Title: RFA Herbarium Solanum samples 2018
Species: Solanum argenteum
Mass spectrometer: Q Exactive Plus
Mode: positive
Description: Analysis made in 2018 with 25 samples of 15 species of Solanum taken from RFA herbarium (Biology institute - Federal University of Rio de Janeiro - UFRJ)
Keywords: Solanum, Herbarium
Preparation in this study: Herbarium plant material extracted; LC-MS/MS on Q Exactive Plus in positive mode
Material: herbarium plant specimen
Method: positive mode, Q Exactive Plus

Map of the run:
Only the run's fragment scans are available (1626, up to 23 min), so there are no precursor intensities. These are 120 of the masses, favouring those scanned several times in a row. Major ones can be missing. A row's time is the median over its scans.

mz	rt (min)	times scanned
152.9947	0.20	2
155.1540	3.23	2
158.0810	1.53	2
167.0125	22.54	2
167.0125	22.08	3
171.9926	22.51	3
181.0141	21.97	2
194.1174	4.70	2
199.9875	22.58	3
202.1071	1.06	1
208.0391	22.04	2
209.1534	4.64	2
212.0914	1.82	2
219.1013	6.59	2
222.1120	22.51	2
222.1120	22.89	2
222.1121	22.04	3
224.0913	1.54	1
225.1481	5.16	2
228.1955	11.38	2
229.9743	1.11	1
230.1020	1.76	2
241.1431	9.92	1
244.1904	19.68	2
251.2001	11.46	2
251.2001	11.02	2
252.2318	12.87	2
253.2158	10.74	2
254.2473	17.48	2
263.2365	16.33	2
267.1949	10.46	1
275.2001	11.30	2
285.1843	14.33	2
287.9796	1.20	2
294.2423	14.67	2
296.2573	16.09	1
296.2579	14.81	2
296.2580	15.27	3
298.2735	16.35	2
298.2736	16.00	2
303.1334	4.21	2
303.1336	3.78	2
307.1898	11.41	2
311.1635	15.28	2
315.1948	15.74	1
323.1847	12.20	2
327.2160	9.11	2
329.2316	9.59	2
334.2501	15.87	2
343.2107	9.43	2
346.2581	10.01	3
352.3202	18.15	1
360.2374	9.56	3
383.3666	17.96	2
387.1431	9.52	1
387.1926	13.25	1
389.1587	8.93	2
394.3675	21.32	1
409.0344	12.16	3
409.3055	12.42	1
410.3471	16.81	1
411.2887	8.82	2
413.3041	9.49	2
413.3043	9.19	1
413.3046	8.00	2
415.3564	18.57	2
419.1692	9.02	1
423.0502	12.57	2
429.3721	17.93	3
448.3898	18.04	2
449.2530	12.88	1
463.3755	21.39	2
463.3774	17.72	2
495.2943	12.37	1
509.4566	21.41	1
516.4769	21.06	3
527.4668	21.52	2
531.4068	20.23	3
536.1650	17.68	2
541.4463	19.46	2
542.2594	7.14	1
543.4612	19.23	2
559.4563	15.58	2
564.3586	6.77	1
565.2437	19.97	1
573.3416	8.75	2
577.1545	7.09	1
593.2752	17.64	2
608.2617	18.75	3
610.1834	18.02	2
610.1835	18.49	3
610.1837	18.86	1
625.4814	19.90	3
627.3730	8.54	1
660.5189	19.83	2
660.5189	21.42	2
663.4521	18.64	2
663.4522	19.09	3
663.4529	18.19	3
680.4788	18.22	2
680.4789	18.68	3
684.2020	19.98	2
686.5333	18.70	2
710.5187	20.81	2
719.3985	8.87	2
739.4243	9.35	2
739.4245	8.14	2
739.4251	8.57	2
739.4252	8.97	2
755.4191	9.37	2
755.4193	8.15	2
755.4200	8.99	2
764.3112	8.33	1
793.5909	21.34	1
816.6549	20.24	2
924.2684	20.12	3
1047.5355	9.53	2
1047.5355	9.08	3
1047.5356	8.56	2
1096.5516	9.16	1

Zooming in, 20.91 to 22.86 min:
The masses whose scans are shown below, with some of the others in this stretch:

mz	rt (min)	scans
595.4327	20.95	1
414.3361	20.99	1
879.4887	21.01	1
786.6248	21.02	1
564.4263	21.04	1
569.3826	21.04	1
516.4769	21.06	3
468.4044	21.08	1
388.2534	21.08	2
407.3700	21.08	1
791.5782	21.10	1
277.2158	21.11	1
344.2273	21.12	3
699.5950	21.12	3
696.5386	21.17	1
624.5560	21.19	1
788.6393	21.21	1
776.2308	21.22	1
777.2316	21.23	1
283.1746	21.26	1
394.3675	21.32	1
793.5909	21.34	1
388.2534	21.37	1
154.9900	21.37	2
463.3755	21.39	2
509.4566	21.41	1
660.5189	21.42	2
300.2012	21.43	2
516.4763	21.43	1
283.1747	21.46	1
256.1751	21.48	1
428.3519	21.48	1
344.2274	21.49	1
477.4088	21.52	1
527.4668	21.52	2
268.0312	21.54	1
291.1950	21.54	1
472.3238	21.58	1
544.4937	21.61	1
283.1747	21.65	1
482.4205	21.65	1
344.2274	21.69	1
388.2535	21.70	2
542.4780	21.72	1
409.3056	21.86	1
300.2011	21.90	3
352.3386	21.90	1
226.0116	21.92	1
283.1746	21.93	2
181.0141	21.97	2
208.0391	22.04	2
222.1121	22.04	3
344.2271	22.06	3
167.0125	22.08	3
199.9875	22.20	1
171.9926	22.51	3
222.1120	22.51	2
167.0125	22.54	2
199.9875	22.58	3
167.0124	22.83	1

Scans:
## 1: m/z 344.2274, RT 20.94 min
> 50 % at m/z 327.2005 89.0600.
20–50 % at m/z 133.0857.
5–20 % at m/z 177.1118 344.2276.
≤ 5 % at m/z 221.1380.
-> Assigned product ions: 327.2005 C14H31O8+, 177.1118 C8H17O4+, 133.0857 C6H13O3+, 89.0600 C4H9O2+. [M+NH4]+ of C14H30O8: heptaethylene glycol, OCCOCCOCCOCCOCCOCCOCCO. Likely class: Organooxygen compounds.
Possible structures for C14H30O8 [M+NH4]+ (probability):
heptaethylene glycol, OCCOCCOCCOCCOCCOCCOCCO (0.94)
other (0.06)

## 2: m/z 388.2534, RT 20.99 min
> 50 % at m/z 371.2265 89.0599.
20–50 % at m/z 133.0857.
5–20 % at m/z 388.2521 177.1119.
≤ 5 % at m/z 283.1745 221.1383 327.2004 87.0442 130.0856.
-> Peaks explained: 371.2265 C16H35O9+, 133.0857 C6H13O3+, 89.0599 C4H9O2+. [M+NH4]+ of C16H34O9: Octaethylene glycol, OCCOCCOCCOCCOCCOCCOCCOCCO.
Possible structures for C16H34O9 [M+NH4]+ (probability):
Octaethylene glycol, OCCOCCOCCOCCOCCOCCOCCOCCO (0.92)
other (0.08)

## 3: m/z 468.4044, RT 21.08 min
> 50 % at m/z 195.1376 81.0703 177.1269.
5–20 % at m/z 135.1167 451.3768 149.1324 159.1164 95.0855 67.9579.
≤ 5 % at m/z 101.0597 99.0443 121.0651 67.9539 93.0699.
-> Peaks explained: 451.3768 C28H51O4+, 195.1376 C12H19O2+, 177.1269 C12H17O+, 149.1324 C11H17+, 135.1167 C10H15+, 81.0703 C6H9+. Likely formula C28H50O4 ([M+NH4]+, ion C28H54NO4+).

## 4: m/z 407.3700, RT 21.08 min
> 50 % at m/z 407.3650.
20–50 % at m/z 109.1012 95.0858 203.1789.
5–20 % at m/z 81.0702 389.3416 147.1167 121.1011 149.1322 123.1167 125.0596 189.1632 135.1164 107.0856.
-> By mass alone: 147.1167 C11H15+, 121.1011 C9H13+, 109.1012 C8H13+, 95.0858 C7H11+, 81.0702 C6H9+.

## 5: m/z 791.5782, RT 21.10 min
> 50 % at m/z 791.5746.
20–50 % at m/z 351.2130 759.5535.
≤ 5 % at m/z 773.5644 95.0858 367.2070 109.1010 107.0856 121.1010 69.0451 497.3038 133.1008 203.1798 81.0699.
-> Mass differences fit CH4O to 759.5535. By mass alone: 121.1010 C9H13+, 109.1010 C8H13+, 107.0856 C8H11+, 95.0858 C7H11+, 69.0451 C3H5N2+.

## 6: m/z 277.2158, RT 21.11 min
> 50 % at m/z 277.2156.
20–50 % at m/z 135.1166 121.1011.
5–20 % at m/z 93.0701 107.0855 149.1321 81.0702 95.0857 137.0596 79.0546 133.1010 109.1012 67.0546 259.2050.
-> Fragments: 149.1321 C11H17+, 135.1166 C10H15+, 121.1011 C9H13+, 107.0855 C8H11+, 93.0701 C7H9+, 81.0702 C6H9+. Composition C18H29O2+; not identified further.

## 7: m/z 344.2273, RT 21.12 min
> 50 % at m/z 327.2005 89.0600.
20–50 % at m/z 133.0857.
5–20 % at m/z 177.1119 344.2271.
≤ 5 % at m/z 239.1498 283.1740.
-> Assigned ions: 327.2005 C14H31O8+, 177.1119 C8H17O4+, 133.0857 C6H13O3+, 89.0600 C4H9O2+. [M+NH4]+ of C14H30O8: heptaethylene glycol, OCCOCCOCCOCCOCCOCCOCCO. Likely class: Organooxygen compounds.
Possible structures for C14H30O8 [M+NH4]+ (probability):
heptaethylene glycol, OCCOCCOCCOCCOCCOCCOCCO (0.94)
other (0.06)

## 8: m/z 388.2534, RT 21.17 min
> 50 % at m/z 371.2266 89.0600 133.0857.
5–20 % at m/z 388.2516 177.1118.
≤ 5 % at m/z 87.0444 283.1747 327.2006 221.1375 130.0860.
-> Peaks explained: 371.2266 C16H35O9+, 133.0857 C6H13O3+, 89.0600 C4H9O2+. [M+NH4]+ of C16H34O9: Octaethylene glycol, OCCOCCOCCOCCOCCOCCOCCOCCO.
Possible structures for C16H34O9 [M+NH4]+ (probability):
Octaethylene glycol, OCCOCCOCCOCCOCCOCCOCCOCCO (0.92)
other (0.08)

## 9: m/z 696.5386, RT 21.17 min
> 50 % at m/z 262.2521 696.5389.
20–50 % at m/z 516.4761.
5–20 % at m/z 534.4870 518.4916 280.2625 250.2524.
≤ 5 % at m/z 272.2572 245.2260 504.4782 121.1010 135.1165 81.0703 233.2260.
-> Assigned product ions: 534.4870 C34H64NO3+, 518.4916 C34H64NO2+, 516.4761 C34H62NO2+, 280.2625 C18H34NO+, 262.2521 C18H32N+, 250.2524 C17H32N+. Composition C40H74NO8+; not identified further.

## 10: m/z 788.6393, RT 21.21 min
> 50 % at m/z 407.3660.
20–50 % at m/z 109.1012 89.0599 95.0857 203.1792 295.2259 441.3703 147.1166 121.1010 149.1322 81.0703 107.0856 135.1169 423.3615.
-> By mass alone: 147.1166 C11H15+, 121.1010 C9H13+, 109.1012 C8H13+, 95.0857 C7H11+, 89.0599 C4H9O2+.

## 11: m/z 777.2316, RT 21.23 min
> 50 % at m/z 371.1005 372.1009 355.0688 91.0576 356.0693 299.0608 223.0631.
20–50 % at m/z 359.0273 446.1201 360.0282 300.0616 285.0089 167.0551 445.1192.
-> Unassigned.

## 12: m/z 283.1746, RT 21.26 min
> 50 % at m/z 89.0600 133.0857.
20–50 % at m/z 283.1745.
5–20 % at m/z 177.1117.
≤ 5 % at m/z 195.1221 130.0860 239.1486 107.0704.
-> Fragment formulas: 177.1117 C8H17O4+, 133.0857 C6H13O3+, 89.0600 C4H9O2+. [M+H]+ of Hexaethylene glycol (C12H26O7); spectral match. OCCOCCOCCOCCOCCOCCO Regioisomers cannot be ruled out by MS2.

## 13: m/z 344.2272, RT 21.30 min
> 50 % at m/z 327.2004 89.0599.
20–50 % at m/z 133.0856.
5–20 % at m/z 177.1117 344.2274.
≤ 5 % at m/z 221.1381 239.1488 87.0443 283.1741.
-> Fragment formulas: 327.2004 C14H31O8+, 177.1117 C8H17O4+, 133.0856 C6H13O3+, 89.0599 C4H9O2+. [M+NH4]+ of C14H30O8: heptaethylene glycol, OCCOCCOCCOCCOCCOCCOCCO.
Possible structures for C14H30O8 [M+NH4]+ (probability):
heptaethylene glycol, OCCOCCOCCOCCOCCOCCOCCO (0.95)
other (0.05)

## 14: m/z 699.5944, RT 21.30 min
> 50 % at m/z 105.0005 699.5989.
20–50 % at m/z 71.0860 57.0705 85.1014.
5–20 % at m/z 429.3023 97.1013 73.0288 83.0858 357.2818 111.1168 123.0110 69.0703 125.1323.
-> Peaks explained: 105.0005 C3H5O2S+, 71.0860 C5H11+, 57.0705 C4H9+. Likely formula C42H82O5S ([M+H]+, ion C42H83O5S+).
Possible structures for C42H82O5S [M+H]+ (probability):
octadecyl 3-(3-octadecoxy-3-oxopropyl)sulfinylpropanoate, CCCCCCCCCCCCCCCCCCOC(=O)CCS(=O)CCC(=O)OCCCCCCCCCCCCCCCCCC (0.26)
other (0.74)

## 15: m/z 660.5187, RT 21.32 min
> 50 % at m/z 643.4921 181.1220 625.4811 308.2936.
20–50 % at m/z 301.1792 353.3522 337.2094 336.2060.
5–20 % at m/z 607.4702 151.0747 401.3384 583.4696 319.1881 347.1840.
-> Assigned product ions: 643.4921 C40H67O6+, 625.4811 C40H65O5+, 607.4702 C40H63O4+, 308.2936 C20H38NO+, 301.1792 C19H25O3+, 181.1220 C11H17O2+. Composition C40H70NO6+; not identified further.

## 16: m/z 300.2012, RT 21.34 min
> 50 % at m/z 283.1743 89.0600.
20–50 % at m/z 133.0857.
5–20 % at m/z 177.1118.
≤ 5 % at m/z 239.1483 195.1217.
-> Fragments: 283.1743 C12H27O7+, 133.0857 C6H13O3+, 89.0600 C4H9O2+. [M+NH4]+ of C12H26O7: Hexaethylene glycol, OCCOCCOCCOCCOCCOCCO.
Possible structures for C12H26O7 [M+NH4]+ (probability):
Hexaethylene glycol, OCCOCCOCCOCCOCCOCCO (0.94)
other (0.06)

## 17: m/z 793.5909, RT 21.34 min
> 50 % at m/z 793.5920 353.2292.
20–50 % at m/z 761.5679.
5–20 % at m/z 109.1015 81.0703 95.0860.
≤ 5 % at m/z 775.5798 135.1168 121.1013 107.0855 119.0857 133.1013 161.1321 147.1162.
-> By mass alone: 135.1168 C10H15+, 121.1013 C9H13+, 119.0857 C9H11+, 109.1015 C8H13+, 107.0855 C8H11+.

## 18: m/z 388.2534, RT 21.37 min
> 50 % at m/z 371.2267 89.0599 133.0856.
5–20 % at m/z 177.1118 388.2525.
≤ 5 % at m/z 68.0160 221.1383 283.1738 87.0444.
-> [M+NH4]+ of C16H34O9: Octaethylene glycol, OCCOCCOCCOCCOCCOCCOCCOCCO.
Possible structures for C16H34O9 [M+NH4]+ (probability):
Octaethylene glycol, OCCOCCOCCOCCOCCOCCOCCOCCO (0.92)
other (0.08)

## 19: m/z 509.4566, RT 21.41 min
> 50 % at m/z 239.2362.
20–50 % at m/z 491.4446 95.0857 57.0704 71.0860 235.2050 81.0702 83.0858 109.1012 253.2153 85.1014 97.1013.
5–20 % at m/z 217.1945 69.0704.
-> Assigned product ions: 491.4446 C32H59O3+, 239.2362 C16H31O+, 95.0857 C7H11+. Composition C32H61O4+; not identified further.

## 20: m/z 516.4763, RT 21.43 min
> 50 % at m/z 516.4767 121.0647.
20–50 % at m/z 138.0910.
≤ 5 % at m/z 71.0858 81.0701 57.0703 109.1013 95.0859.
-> Fragments: 138.0910 C8H12NO+, 121.0647 C8H9O+, 71.0858 C5H11+. Level 2: C34H61NO2 | [M+H]+ | CCCCCCCCCCCCCCCCCCCCCCCCCC(=O)NCCc1ccc(O)cc1 Branching and double-bond position are not determined by this spectrum.

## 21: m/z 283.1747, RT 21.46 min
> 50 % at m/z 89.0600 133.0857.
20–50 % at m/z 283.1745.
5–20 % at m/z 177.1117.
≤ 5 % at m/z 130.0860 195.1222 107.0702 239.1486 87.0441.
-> Assigned ions: 239.1486 C10H23O6+, 195.1222 C8H19O5+, 177.1117 C8H17O4+, 133.0857 C6H13O3+, 89.0600 C4H9O2+, 87.0441 C4H7O2+. [M+H]+, C12H26O7, OCCOCCOCCOCCOCCOCCO, Hexaethylene glycol [level 2]

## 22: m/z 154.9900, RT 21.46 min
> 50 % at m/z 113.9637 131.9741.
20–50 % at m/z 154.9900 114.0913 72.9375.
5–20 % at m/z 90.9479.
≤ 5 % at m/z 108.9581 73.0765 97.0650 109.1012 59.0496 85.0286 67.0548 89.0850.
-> Reads as inorganic or metal-containing ion.

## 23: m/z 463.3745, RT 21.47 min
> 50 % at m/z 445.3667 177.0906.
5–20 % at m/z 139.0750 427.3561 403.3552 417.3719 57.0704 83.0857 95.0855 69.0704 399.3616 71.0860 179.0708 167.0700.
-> By mass alone: 167.0700 C9H11O3+, 95.0855 C7H11+, 83.0857 C6H11+.

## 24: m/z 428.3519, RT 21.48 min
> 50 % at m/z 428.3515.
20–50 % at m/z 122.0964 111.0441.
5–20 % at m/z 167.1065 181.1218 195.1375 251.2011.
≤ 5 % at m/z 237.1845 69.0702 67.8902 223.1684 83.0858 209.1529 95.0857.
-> Assigned ions: 181.1218 C11H17O2+, 167.1065 C10H15O2+, 122.0964 C8H12N+, 111.0441 C6H7O2+. Likely formula C28H45NO2 ([M+H]+, ion C28H46NO2+).

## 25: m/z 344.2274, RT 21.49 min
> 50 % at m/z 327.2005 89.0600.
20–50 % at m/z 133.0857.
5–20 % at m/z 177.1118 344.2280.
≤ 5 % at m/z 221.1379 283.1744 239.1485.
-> Assigned product ions: 327.2005 C14H31O8+, 133.0857 C6H13O3+, 89.0600 C4H9O2+. [M+NH4]+ of C14H30O8: heptaethylene glycol, OCCOCCOCCOCCOCCOCCOCCO.
Possible structures for C14H30O8 [M+NH4]+ (probability):
heptaethylene glycol, OCCOCCOCCOCCOCCOCCOCCO (0.94)
other (0.06)

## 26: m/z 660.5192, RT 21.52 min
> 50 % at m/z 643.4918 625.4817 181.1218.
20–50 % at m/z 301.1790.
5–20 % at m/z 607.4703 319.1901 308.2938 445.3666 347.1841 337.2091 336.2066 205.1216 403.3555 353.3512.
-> Assigned product ions: 643.4918 C40H67O6+, 625.4817 C40H65O5+. Likely formula C40H66O6 ([M+NH4]+, ion C40H70NO6+).
Possible structures for C40H66O6 [M+NH4]+ (probability):
Cc1c(C)c2c(c(C)c1OCC(=O)CC(CCC(=O)C(C)C)C(=O)O)CCC(C)(CCCC(C)CCCC(C)CCCC(C)C)O2 (0.26)
other (0.74)

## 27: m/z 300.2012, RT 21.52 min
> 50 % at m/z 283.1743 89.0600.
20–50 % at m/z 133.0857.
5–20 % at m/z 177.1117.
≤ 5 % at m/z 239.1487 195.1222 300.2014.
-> Fragments: 283.1743 C12H27O7+, 133.0857 C6H13O3+, 89.0600 C4H9O2+. [M+NH4]+ of C12H26O7: Hexaethylene glycol, OCCOCCOCCOCCOCCOCCO. Likely class: Organooxygen compounds.
Possible structures for C12H26O7 [M+NH4]+ (probability):
Hexaethylene glycol, OCCOCCOCCOCCOCCOCCO (0.94)
other (0.06)

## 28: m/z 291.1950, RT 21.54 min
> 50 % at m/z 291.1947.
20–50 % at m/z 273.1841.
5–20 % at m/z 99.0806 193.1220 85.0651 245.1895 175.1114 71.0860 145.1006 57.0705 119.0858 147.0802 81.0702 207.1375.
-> Assigned ions: 273.1841 C18H25O2+, 245.1895 C17H25O+, 193.1220 C12H17O2+, 175.1114 C12H15O+, 99.0806 C6H11O+, 85.0651 C5H9O+. Composition C18H27O3+; not identified further.

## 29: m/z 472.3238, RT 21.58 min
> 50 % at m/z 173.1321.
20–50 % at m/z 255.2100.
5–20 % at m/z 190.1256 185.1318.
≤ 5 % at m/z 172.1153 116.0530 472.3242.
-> By mass alone: 173.1321 C13H17+. Tentative formulas, best first: C29H46NO2S+, score 0.20.

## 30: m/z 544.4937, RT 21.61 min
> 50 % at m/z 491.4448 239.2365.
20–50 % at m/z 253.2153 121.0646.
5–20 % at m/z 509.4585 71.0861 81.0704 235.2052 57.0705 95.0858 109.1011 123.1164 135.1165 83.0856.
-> Assigned product ions: 491.4448 C32H59O3+, 239.2365 C16H31O+. Likely formula C32H62O5 ([M+NH4]+, ion C32H66NO5+).

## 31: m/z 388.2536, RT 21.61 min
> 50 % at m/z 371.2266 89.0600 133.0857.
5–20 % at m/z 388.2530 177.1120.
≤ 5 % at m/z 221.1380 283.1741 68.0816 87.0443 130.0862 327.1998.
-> Assigned product ions: 371.2266 C16H35O9+, 177.1120 C8H17O4+, 133.0857 C6H13O3+, 89.0600 C4H9O2+. [M+NH4]+ of C16H34O9: Octaethylene glycol, OCCOCCOCCOCCOCCOCCOCCOCCO. Likely class: Organooxygen compounds.
Possible structures for C16H34O9 [M+NH4]+ (probability):
Octaethylene glycol, OCCOCCOCCOCCOCCOCCOCCOCCO (0.92)
other (0.08)

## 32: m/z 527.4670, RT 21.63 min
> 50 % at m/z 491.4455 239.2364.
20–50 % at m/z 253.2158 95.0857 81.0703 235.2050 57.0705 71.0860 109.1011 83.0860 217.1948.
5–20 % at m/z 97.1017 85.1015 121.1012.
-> Likely formula C32H62O5 ([M+H]+, ion C32H63O5+).

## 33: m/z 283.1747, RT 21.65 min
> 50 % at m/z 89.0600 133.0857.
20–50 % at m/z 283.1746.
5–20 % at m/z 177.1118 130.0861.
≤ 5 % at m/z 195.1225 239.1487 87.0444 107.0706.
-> Fragments: 133.0857 C6H13O3+, 89.0600 C4H9O2+. Putatively Hexaethylene glycol (C12H26O7, [M+H]+): OCCOCCOCCOCCOCCOCCO

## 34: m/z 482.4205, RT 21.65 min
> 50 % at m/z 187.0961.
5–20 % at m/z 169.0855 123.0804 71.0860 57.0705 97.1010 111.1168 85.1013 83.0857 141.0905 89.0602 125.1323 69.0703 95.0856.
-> By mass alone: 123.0804 C8H11O+, 111.1168 C8H15+, 97.1010 C7H13+, 85.1013 C6H13+, 83.0857 C6H11+. Tentative formulas, best first: C29H56NO4+, score 0.46.

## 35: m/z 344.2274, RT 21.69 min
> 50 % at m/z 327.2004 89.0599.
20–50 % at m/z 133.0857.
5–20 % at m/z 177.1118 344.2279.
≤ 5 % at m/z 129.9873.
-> Assigned ions: 327.2004 C14H31O8+, 177.1118 C8H17O4+, 133.0857 C6H13O3+, 89.0599 C4H9O2+. [M+NH4]+ of C14H30O8: heptaethylene glycol, OCCOCCOCCOCCOCCOCCOCCO. Likely class: Organooxygen compounds.
Possible structures for C14H30O8 [M+NH4]+ (probability):
heptaethylene glycol, OCCOCCOCCOCCOCCOCCOCCO (0.94)
other (0.06)

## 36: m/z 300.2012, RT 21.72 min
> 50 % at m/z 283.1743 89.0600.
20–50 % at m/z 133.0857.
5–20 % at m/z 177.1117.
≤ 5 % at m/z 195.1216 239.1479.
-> Fragment formulas: 283.1743 C12H27O7+, 133.0857 C6H13O3+, 89.0600 C4H9O2+. [M+NH4]+ of C12H26O7: Hexaethylene glycol, OCCOCCOCCOCCOCCOCCO.
Possible structures for C12H26O7 [M+NH4]+ (probability):
Hexaethylene glycol, OCCOCCOCCOCCOCCOCCO (0.94)
other (0.06)

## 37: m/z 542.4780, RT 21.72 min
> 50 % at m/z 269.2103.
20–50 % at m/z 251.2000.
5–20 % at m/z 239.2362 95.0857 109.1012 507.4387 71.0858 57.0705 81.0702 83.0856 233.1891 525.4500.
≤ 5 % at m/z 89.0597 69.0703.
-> Assigned ions: 269.2103 C16H29O3+, 251.2000 C16H27O2+, 239.2362 C16H31O+. Likely formula C32H60O5 ([M+NH4]+, ion C32H64NO5+).

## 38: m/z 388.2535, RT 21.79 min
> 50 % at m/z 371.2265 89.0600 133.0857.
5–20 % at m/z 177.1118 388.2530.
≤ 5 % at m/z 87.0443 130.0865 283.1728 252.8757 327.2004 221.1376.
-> Fragments: 371.2265 C16H35O9+, 89.0600 C4H9O2+. [M+NH4]+ of C16H34O9: Octaethylene glycol, OCCOCCOCCOCCOCCOCCOCCOCCO.
Possible structures for C16H34O9 [M+NH4]+ (probability):
Octaethylene glycol, OCCOCCOCCOCCOCCOCCOCCOCCO (0.92)
other (0.08)

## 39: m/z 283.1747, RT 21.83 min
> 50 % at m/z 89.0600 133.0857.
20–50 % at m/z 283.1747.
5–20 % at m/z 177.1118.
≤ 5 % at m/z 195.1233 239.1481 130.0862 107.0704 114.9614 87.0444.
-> Assigned ions: 195.1233 C8H19O5+, 177.1118 C8H17O4+, 133.0857 C6H13O3+, 89.0600 C4H9O2+. Neutral formula C12H26O7 ([M+H]+); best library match Hexaethylene glycol, SMILES O(CCOCCO)CCOCCOCCOCCO.

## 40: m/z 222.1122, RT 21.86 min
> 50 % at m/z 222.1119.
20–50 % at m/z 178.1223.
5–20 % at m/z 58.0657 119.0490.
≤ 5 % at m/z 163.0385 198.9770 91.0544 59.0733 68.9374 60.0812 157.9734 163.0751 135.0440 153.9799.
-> Fragment formulas: 178.1223 C11H16NO+, 119.0490 C8H7O+, 58.0657 C3H8N+. Composition C12H16NO3+; not identified further.
Possible structures for C12H16NO3 [M]+ (probability):
C[N+](C)(C)CC(=O)c1ccc(C(=O)O)cc1 (in silico) (0.09)
C[N+](C)(C)C(C(=O)O)C(=O)c1ccccc1 (in silico) (0.07)
other (0.84)

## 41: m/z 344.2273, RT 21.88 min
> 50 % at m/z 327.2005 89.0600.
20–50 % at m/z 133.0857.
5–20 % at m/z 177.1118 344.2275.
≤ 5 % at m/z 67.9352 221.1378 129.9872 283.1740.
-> Assigned ions: 327.2005 C14H31O8+, 177.1118 C8H17O4+, 133.0857 C6H13O3+, 89.0600 C4H9O2+. [M+NH4]+ of C14H30O8: heptaethylene glycol, OCCOCCOCCOCCOCCOCCOCCO.
Possible structures for C14H30O8 [M+NH4]+ (probability):
heptaethylene glycol, OCCOCCOCCOCCOCCOCCOCCO (0.94)
other (0.06)

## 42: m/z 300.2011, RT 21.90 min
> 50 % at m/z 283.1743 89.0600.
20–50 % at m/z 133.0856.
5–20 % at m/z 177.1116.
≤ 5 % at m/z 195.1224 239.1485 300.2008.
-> Assigned product ions: 283.1743 C12H27O7+, 195.1224 C8H19O5+, 133.0856 C6H13O3+, 89.0600 C4H9O2+. [M+NH4]+ of C12H26O7: Hexaethylene glycol, OCCOCCOCCOCCOCCOCCO.
Possible structures for C12H26O7 [M+NH4]+ (probability):
Hexaethylene glycol, OCCOCCOCCOCCOCCOCCO (0.94)
other (0.06)

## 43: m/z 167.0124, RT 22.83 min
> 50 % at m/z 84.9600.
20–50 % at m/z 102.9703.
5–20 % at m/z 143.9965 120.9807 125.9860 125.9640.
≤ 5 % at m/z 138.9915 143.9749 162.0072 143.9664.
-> Reads as inorganic or metal-containing ion.

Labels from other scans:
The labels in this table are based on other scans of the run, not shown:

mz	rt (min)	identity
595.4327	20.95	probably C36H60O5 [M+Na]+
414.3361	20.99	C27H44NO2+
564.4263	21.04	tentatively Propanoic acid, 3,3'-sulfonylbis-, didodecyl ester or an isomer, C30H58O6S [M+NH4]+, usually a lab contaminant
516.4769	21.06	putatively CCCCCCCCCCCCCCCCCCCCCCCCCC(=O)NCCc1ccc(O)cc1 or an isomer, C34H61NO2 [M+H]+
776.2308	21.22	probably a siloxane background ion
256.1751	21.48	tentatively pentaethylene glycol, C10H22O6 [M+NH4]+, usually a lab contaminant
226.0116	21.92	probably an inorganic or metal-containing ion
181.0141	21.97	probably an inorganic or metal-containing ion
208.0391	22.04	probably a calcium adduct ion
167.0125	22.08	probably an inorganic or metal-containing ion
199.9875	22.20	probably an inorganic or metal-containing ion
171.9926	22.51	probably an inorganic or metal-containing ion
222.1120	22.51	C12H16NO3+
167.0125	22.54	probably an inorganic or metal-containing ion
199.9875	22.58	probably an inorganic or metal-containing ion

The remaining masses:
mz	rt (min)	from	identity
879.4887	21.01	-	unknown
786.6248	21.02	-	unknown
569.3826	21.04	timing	probably [M+Na]+ of the molecule that gives 564.4263 (C30H58O6S), usually a lab contaminant
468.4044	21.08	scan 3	probably C28H50O4 [M+NH4]+
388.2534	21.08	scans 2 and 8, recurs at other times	Octaethylene glycol, C16H34O9 [M+NH4]+, usually a lab contaminant (perhaps background, or a peak's tail)
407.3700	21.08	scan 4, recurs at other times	unknown (perhaps background, or a peak's tail)
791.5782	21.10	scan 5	unknown
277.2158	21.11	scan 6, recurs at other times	C18H29O2+ (perhaps background, or a peak's tail)
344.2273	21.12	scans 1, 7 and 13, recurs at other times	heptaethylene glycol, C14H30O8 [M+NH4]+, usually a lab contaminant (perhaps background, or a peak's tail)
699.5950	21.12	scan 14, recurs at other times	probably C42H82O5S [M+H]+ (perhaps background, or a peak's tail)
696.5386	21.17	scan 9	C40H74NO8+
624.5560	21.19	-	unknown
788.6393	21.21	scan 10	unknown
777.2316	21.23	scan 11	unknown
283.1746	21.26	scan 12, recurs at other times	putatively Hexaethylene glycol, C12H26O7 [M+H]+, usually a lab contaminant (perhaps background, or a peak's tail)
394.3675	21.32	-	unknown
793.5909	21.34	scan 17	unknown
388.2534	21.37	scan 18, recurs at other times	Octaethylene glycol, C16H34O9 [M+NH4]+, usually a lab contaminant (perhaps background, or a peak's tail)
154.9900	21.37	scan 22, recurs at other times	probably an inorganic or metal-containing ion (perhaps background, or a peak's tail)
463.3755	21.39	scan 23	unknown
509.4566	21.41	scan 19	C32H61O4+
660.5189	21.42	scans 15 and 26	probably C40H66O6 [M+NH4]+
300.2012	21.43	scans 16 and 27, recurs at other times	Hexaethylene glycol, C12H26O7 [M+NH4]+, usually a lab contaminant (perhaps background, or a peak's tail)
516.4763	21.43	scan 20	putatively CCCCCCCCCCCCCCCCCCCCCCCCCC(=O)NCCc1ccc(O)cc1 or an isomer, C34H61NO2 [M+H]+
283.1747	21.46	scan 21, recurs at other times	putatively Hexaethylene glycol, C12H26O7 [M+H]+, usually a lab contaminant (perhaps background, or a peak's tail)
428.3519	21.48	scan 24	probably C28H45NO2 [M+H]+
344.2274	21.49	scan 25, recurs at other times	heptaethylene glycol, C14H30O8 [M+NH4]+, usually a lab contaminant (perhaps background, or a peak's tail)
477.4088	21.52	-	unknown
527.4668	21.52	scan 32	probably C32H62O5 [M+H]+
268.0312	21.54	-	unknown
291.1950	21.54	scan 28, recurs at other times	C18H27O3+ (perhaps background, or a peak's tail)
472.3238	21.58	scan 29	unknown
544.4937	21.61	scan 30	probably C32H62O5 [M+NH4]+
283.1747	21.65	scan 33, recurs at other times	putatively Hexaethylene glycol, C12H26O7 [M+H]+, usually a lab contaminant (perhaps background, or a peak's tail)
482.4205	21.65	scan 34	unknown
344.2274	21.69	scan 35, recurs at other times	heptaethylene glycol, C14H30O8 [M+NH4]+, usually a lab contaminant (perhaps background, or a peak's tail)
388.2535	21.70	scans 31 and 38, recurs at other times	Octaethylene glycol, C16H34O9 [M+NH4]+, usually a lab contaminant (perhaps background, or a peak's tail)
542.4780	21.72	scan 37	probably C32H60O5 [M+NH4]+
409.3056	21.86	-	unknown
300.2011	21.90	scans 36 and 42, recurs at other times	Hexaethylene glycol, C12H26O7 [M+NH4]+, usually a lab contaminant (perhaps background, or a peak's tail)
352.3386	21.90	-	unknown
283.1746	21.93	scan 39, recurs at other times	putatively Hexaethylene glycol, C12H26O7 [M+H]+, usually a lab contaminant (perhaps background, or a peak's tail)
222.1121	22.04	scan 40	C12H16NO3+
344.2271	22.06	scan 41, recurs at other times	heptaethylene glycol, C14H30O8 [M+NH4]+, usually a lab contaminant (perhaps background, or a peak's tail)
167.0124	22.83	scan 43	probably an inorganic or metal-containing ion

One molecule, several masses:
- At 21.04 min, 2 masses probably come from one molecule, tentatively Propanoic acid, 3,3'-sulfonylbis-, didodecyl ester or an isomer (C30H58O6S), usually a lab contaminant: 564.4263 [M+NH4]+ and 569.3826 [M+Na]+.